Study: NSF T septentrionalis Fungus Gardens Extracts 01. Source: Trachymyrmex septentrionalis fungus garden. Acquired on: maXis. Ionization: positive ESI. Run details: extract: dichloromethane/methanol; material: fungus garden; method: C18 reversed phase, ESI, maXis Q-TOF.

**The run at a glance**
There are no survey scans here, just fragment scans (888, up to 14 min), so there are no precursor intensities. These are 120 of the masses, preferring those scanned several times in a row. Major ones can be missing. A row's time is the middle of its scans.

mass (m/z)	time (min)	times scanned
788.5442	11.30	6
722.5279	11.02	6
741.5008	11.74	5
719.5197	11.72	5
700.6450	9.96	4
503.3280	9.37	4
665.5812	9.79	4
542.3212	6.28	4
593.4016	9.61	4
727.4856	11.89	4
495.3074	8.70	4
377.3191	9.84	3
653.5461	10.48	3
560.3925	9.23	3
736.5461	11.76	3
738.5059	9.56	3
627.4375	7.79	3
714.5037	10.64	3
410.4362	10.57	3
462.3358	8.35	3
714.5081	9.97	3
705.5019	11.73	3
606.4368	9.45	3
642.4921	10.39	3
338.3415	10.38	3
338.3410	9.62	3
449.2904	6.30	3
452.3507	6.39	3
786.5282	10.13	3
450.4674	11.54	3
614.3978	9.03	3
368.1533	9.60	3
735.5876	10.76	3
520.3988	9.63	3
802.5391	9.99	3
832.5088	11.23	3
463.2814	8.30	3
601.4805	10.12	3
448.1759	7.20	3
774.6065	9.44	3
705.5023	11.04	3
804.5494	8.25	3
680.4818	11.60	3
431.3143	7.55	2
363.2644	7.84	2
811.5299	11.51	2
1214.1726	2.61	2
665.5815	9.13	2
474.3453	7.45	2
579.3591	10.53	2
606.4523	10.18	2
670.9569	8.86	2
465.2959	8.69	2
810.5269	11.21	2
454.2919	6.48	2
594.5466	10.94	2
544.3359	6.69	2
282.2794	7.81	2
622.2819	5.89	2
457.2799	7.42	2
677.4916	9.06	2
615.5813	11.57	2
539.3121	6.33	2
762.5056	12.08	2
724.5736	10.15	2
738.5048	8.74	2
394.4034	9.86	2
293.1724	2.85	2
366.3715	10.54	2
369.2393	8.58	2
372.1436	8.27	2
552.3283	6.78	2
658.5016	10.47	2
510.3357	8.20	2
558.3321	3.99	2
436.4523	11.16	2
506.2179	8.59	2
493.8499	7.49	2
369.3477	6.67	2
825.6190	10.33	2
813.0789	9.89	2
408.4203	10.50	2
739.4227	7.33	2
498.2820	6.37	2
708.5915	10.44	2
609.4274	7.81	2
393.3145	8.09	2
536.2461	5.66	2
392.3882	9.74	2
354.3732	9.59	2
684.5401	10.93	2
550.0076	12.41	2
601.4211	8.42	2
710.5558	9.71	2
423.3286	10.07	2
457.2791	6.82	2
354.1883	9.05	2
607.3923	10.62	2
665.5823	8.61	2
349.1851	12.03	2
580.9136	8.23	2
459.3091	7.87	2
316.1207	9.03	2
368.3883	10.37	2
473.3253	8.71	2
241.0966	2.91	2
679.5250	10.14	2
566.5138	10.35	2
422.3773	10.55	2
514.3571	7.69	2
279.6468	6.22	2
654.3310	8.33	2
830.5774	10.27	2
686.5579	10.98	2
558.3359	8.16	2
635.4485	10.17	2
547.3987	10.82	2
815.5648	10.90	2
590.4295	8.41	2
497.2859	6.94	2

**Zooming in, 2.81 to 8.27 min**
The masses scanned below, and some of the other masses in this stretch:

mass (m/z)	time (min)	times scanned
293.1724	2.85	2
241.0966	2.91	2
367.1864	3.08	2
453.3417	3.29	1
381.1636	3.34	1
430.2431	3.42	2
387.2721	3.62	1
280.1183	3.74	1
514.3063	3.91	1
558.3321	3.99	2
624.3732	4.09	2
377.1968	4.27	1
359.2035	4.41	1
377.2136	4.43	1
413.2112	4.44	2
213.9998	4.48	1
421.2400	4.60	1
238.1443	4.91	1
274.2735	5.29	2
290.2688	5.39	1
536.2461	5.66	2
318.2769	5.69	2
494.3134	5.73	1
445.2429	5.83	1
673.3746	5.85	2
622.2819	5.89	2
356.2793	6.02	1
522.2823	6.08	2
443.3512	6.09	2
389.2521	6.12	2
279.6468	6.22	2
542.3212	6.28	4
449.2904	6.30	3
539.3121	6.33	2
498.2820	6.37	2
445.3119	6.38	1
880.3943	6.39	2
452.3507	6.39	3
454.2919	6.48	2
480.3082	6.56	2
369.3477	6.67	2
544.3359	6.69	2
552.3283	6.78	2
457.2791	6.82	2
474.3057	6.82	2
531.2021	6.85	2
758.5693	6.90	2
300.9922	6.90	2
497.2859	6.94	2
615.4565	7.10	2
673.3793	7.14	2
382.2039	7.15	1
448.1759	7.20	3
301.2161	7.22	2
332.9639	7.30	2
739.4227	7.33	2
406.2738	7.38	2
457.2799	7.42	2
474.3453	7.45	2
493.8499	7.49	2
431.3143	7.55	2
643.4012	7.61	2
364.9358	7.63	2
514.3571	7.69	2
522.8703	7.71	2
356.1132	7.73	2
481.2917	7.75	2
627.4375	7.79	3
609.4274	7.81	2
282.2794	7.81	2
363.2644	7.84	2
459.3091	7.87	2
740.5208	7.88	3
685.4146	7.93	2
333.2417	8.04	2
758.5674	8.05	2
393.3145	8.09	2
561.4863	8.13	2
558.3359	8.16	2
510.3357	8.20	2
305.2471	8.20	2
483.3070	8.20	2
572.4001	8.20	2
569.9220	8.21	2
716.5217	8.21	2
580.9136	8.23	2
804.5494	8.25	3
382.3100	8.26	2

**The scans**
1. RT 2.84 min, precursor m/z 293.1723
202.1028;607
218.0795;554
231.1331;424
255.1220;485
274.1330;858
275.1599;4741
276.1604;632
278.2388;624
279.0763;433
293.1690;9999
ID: Formula: undetermined. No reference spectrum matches.

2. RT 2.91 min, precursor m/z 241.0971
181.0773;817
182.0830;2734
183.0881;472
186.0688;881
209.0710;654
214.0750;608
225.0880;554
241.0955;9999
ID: Ion formula probably C14H13N2O2+. Estimated probability 0.57. Likely class: Indoles and derivatives.
Assigned peaks: m/z 241.0955 C14H13N2O2+ precursor; m/z 209.0710 C13H9N2O+; m/z 182.0830 C12H10N2+•

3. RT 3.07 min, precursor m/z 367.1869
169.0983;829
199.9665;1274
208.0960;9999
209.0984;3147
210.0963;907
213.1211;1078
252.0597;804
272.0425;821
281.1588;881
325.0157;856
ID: Ion formula probably C18H27N2O6+. This scan alone may not settle the call. Estimated probability 0.71.
Assigned peaks: m/z 210.0963 C7H16NO6+; m/z 208.0960 C11H14NO3+

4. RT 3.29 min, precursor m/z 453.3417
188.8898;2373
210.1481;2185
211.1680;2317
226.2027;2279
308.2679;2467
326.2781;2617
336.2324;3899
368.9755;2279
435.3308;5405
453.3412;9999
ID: Ion formula C24H45N4O4+; adduct and structure open. This scan alone may not settle the call.

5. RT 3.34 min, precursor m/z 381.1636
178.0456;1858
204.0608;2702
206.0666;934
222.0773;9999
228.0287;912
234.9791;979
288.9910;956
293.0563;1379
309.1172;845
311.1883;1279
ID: Ion formula probably C18H25N2O7+. This scan alone may not settle the call.

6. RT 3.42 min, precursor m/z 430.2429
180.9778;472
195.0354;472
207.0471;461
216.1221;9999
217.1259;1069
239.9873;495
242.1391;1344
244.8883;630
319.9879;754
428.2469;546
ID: Tentatively COC(=O)CCC(=O)OCCN1C(C)(C)CC(OC(=O)CCC(=O)OC)CC1(C)C (C21H35NO8, [M+H]+). Estimated probability 0.63. Likely class: Carboxylic acids and derivatives. This scan alone may not settle the call.
Assigned peaks: m/z 242.1391 C12H20NO4+; m/z 216.1221 C10H18NO4+
Chance of each structure for C21H35NO8 [M+H]+: COC(=O)CCC(=O)OCCN1C(C)(C)CC(OC(=O)CCC(=O)OC)CC1(C)C (63%); other (37%)

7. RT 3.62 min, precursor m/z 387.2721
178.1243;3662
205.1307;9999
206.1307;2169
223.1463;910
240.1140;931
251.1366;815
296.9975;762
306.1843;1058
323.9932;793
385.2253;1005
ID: Ion formula C20H36N4NaO2+; adduct and structure open. This scan alone may not settle the call. Estimated probability 0.96.
Assigned peaks: m/z 206.1307 C13H18O2+•; m/z 205.1307 C10H18N2NaO+

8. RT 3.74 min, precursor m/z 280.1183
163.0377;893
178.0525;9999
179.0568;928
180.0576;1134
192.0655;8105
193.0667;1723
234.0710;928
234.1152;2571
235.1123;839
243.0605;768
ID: Ion formula C14H18NO5+; adduct and structure open. This scan alone may not settle the call.

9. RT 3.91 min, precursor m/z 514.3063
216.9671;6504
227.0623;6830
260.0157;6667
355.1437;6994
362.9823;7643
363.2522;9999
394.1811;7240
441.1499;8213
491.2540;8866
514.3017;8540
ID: Ion formula probably C32H40N3O3+. This scan alone may not settle the call. Some main peaks are unassigned, so the spectrum may be mixed.

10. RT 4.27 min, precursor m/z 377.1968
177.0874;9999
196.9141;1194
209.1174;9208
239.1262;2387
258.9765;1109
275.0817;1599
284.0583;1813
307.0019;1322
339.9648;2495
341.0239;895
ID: Ion formula probably C21H29O6+. This scan alone may not settle the call. Some main peaks are unassigned, so the spectrum may be mixed.

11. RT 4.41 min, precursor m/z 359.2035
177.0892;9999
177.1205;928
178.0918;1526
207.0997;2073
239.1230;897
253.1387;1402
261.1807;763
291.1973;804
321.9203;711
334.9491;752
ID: Tentatively COCN(CO)c1nc(N(COC)COC)nc(N(COC)COC)n1 (C14H28N6O6, [M+H-H2O]+). Another ion of the same compound would help confirm this. Estimated probability 0.54.
Assigned peaks: m/z 207.0997 C10H13N3O2+•; m/z 177.0892 C9H11N3O+•

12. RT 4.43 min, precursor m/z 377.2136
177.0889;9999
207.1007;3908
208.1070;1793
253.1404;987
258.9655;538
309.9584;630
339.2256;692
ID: Appears at about the same time as scan 11, and the two masses fit one molecule, C14H28N6O6, as [M+H-H2O]+ there and [M+H]+ here. [M+H]+ of C14H28N6O6: COCN(CO)c1nc(N(COC)COC)nc(N(COC)COC)n1, or an isomer much like it. Estimated probability 0.97. Likely class: Organonitrogen compounds.
Assigned peaks: m/z 253.1404 C9H21N2O6+; m/z 177.0889 C7H9N6+
Chance of each structure for C14H28N6O6 [M+H]+: COCN(CO)c1nc(N(COC)COC)nc(N(COC)COC)n1 (45%); other (55%)

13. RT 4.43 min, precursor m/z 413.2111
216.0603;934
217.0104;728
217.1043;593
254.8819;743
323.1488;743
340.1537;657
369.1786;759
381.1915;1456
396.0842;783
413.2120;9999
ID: Ion formula C15H30N6NaO6+; adduct and structure open. Another ion of the same compound would help confirm this.

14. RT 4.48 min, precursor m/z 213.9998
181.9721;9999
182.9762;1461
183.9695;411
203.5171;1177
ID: Likely inorganic or metal-containing ion. This scan alone may not settle the call. Estimated probability 0.76.

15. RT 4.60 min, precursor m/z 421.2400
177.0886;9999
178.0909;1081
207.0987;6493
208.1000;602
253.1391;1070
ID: Likely COCOCN(COC)c1nc(N(COC)COC)nc(N(COC)COC)n1 (C16H32N6O7, [M+H]+). Estimated probability 0.75.
Assigned peaks: m/z 253.1391 C9H21N2O6+; m/z 207.0987 C8H11N6O+; m/z 177.0886 C7H9N6+
Chance of each structure for C16H32N6O7 [M+H]+: COCOCN(COC)c1nc(N(COC)COC)nc(N(COC)COC)n1 (75%); other (25%)

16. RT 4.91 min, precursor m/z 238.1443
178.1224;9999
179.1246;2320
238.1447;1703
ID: Ion formula probably C13H20NO3+. This scan alone may not settle the call. Estimated probability 0.80.
Assigned peaks: m/z 238.1447 C13H20NO3+ precursor; m/z 178.1224 C11H16NO+

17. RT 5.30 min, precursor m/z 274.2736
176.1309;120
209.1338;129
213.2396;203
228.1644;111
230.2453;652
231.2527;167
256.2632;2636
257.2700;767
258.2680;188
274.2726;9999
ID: Ion formula C16H36NO2+; adduct and structure open. This scan alone may not settle the call. Estimated probability 0.94.
Assigned peaks: m/z 274.2726 C16H36NO2+ precursor; m/z 256.2632 C16H34NO+

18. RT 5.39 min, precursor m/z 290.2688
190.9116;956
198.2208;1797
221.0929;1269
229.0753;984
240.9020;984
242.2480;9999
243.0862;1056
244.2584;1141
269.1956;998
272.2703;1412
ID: Ion formula probably C16H36NO3+. Estimated probability 0.89.
Assigned peaks: m/z 242.2480 C15H32NO+; m/z 198.2208 C13H28N+

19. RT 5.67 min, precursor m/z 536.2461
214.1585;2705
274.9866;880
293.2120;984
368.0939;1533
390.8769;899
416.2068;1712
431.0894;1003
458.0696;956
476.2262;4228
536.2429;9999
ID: Ion formula probably C25H39NNaO10+. Estimated probability 0.58.
Assigned peaks: m/z 536.2429 C25H39NNaO10+ precursor; m/z 476.2262 C23H35NNaO8+; m/z 416.2068 C23H30NO6+; m/z 368.0939 C14H19NNaO9+; m/z 293.2120 C18H29O3+; m/z 214.1585 C15H20N+

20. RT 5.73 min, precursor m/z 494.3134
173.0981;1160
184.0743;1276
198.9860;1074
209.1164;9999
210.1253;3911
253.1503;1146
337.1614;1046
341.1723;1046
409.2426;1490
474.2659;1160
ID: Ion formula probably C27H44NO7+. This scan alone may not settle the call. Estimated probability 0.75.
Assigned peaks: m/z 210.1253 C12H18O3+•; m/z 209.1164 C12H17O3+

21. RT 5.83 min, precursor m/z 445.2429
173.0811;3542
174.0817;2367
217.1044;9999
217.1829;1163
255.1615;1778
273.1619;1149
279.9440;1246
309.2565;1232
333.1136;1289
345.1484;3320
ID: Ion formula probably C22H37O9+. Another ion of the same compound would help confirm this. Some main peaks are unassigned, so the spectrum may be mixed.

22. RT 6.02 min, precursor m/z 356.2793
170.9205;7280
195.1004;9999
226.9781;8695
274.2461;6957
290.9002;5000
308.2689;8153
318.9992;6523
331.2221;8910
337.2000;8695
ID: Ion formula probably C20H38NO4+. Some main peaks are unassigned, so the spectrum may be mixed.

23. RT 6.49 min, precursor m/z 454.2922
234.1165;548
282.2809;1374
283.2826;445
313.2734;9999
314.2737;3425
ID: LPE 16:0, C21H44NO7P, [M+H]+; lysophosphatidylethanolamine by its class-specific fragments.
Assigned peaks: m/z 313.2734 C19H37O3+

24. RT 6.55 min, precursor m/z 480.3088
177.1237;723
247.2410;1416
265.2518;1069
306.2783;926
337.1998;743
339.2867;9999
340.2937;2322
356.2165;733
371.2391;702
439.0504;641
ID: LPE 18:1, C23H46NO7P, [M+H]+; lysophosphatidylethanolamine by its class-specific fragments.
Assigned peaks: m/z 306.2783 C20H36NO+; m/z 265.2518 C18H33O+; m/z 247.2410 C18H31+

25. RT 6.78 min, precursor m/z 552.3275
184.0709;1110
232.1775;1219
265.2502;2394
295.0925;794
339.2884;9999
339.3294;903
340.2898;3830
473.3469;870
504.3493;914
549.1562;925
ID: Ion formula C26H51NO9P+; adduct and structure open. Estimated probability 0.91. Likely class: Glycerophospholipids.
Assigned peaks: m/z 339.2884 C21H39O3+; m/z 295.0925 C11H20O7P+

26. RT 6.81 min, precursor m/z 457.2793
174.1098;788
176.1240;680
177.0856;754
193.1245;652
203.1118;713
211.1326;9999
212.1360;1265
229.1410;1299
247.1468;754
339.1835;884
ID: Ion formula C24H41O8+; adduct and structure open. Estimated probability 0.95.
Assigned peaks: m/z 247.1468 C19H19+; m/z 211.1326 C12H19O3+

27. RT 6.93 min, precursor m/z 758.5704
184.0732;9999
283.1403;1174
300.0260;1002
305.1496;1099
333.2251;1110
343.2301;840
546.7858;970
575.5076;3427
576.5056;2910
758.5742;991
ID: phosphatidylcholine; PC 34:2; C42H80NO8P; [M+H]+.
Assigned peaks: m/z 758.5742 C42H81NO8P+ precursor; m/z 575.5076 C40H65NO+•; m/z 305.1496 C14H26O5P+; m/z 283.1403 C14H21NO5+•; m/z 184.0732 C5H15NO4P+

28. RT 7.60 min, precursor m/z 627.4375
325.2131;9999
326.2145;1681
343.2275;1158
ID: Ion formula C40H60NaO4+; adduct and structure open. Estimated probability 0.98.
Assigned peaks: m/z 343.2275 C22H31O3+; m/z 325.2131 C20H30NaO2+

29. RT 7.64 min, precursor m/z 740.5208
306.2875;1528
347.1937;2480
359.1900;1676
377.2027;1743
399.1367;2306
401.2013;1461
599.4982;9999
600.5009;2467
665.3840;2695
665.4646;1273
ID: Lipid: PE 36:4 (C41H74NO8P, [M+H]+).

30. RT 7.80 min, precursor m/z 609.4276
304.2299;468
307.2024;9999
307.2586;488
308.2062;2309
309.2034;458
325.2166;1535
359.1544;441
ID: Ion formula C40H58NaO3+; adduct and structure open. Another ion of the same compound would help confirm this. Estimated probability 0.95.
Assigned peaks: m/z 325.2166 C22H29O2+; m/z 307.2024 C20H28NaO+

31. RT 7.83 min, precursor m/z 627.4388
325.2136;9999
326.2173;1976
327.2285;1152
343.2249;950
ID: Ion formula C40H60NaO4+; adduct and structure open. Estimated probability 0.98. Likely class: Prenol lipids.
Assigned peaks: m/z 327.2285 C20H32NaO2+; m/z 325.2136 C20H30NaO2+

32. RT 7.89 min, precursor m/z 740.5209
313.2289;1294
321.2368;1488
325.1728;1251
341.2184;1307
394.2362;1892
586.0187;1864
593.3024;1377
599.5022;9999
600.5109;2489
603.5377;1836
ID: PE 36:4, C41H74NO8P, [M+H]+; phosphatidylethanolamine by its class-specific fragments.
Assigned peaks: m/z 600.5109 C35H71NO4P+; m/z 599.5022 C39H67O4+; m/z 341.2184 C18H31NO5+•

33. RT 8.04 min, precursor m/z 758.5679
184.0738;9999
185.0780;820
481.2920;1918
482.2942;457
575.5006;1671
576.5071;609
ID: Level 3: PC 34:2 | C42H80NO8P | [M+H]+.
Assigned peaks: m/z 575.5006 C37H67O4+; m/z 481.2920 C23H46O8P+; m/z 184.0738 C5H15NO4P+

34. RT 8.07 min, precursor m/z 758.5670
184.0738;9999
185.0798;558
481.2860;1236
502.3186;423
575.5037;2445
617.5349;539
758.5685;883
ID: Lipid: PC 34:2 (C42H80NO8P, [M+H]+).
Assigned peaks: m/z 758.5685 C42H81NO8P+ precursor; m/z 575.5037 C37H67O4+; m/z 184.0738 C5H15NO4P+

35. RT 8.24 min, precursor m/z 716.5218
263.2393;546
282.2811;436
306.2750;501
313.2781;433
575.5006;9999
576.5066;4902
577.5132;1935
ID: Fragments are those of a phosphatidylethanolamine. Mass fits PE 34:2, C39H74NO8P, as [M+H]+.
Assigned peaks: m/z 575.5006 C37H67O4+

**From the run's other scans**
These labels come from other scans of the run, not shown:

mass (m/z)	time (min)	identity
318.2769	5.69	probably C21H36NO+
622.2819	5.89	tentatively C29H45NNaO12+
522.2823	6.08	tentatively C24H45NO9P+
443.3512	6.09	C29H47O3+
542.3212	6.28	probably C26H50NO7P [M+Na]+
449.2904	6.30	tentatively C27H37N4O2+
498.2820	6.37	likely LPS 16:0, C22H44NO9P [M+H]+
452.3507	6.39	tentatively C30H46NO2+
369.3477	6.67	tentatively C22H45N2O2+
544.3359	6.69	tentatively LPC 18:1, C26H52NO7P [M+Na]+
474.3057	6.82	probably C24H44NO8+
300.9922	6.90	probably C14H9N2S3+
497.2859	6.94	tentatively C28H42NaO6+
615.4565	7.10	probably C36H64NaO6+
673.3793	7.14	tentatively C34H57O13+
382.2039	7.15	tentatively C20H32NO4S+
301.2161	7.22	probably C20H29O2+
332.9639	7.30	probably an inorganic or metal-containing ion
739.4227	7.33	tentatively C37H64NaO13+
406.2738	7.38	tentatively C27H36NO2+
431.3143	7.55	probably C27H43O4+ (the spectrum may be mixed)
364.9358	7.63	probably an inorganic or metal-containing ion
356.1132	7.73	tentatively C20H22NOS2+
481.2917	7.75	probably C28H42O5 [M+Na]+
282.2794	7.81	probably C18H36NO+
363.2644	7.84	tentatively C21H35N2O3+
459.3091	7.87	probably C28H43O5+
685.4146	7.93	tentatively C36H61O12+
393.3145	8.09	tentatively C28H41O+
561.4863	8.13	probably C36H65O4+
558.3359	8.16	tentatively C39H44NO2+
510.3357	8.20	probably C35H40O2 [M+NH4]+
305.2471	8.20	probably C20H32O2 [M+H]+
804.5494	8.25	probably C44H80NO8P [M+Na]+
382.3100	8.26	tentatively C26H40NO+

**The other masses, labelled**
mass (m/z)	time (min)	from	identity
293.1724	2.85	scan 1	unassigned
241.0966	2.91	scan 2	tentatively C14H13N2O2+
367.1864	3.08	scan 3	tentatively C18H27N2O6+
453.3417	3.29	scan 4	probably C24H45N4O4+
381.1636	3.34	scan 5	tentatively C18H25N2O7+
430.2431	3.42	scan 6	tentatively COC(=O)CCC(=O)OCCN1C(C)(C)CC(OC(=O)CCC(=O)OC)CC1(C)C, C21H35NO8 [M+H]+, usually a lab contaminant
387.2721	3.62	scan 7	probably C20H36N4NaO2+
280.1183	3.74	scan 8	probably C14H18NO5+
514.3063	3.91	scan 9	tentatively C32H40N3O3+ (the spectrum may be mixed)
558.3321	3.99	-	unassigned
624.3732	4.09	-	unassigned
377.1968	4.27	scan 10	tentatively C21H29O6+ (the spectrum may be mixed)
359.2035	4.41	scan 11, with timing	probably [M+H-H2O]+ of the molecule that gives 377.2136 (COCN(CO)c1nc(N(COC)COC)nc(N(COC)COC)n1 or an isomer), usually a lab contaminant
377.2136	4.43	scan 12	COCN(CO)c1nc(N(COC)COC)nc(N(COC)COC)n1 or an isomer, C14H28N6O6 [M+H]+, usually a lab contaminant
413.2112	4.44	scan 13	probably C15H30N6NaO6+
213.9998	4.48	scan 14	probably an inorganic or metal-containing ion
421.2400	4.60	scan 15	likely COCOCN(COC)c1nc(N(COC)COC)nc(N(COC)COC)n1, C16H32N6O7 [M+H]+, usually a lab contaminant
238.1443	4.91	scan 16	tentatively C13H20NO3+
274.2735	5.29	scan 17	probably C16H36NO2+
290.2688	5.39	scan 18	tentatively C16H36NO3+
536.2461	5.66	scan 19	tentatively C25H39NNaO10+
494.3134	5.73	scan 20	tentatively C27H44NO7+
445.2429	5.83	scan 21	tentatively C22H37O9+ (the spectrum may be mixed)
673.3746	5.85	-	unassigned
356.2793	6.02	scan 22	tentatively C20H38NO4+ (the spectrum may be mixed)
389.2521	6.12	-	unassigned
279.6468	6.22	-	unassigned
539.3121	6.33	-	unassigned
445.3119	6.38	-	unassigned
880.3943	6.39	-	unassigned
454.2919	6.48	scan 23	LPE 16:0, C21H44NO7P [M+H]+
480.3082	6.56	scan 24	LPE 18:1, C23H46NO7P [M+H]+
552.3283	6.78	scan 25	C26H51NO9P+
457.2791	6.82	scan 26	C24H41O8+
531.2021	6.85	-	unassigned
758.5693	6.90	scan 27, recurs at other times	PC 34:2, C42H80NO8P [M+H]+ (perhaps background, or a peak's tail)
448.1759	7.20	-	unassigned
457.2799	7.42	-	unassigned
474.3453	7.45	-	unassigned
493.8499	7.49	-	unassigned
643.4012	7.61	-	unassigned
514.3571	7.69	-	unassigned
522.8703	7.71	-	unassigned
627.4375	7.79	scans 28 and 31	C40H60NaO4+
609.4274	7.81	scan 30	probably C40H58NaO3+
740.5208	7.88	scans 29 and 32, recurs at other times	PE 36:4, C41H74NO8P [M+H]+ (perhaps background, or a peak's tail)
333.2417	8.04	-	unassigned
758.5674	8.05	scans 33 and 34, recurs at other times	PC 34:2, C42H80NO8P [M+H]+ (perhaps background, or a peak's tail)
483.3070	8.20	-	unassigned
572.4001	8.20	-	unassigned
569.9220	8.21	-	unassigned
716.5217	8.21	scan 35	PE 34:2, C39H74NO8P [M+H]+
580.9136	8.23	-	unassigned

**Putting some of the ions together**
- At 4.43 min, 2 masses probably come from one molecule, COCN(CO)c1nc(N(COC)COC)nc(N(COC)COC)n1 or an isomer (C14H28N6O6), usually a lab contaminant: 377.2136 [M+H]+ and 359.2035 [M+H-H2O]+.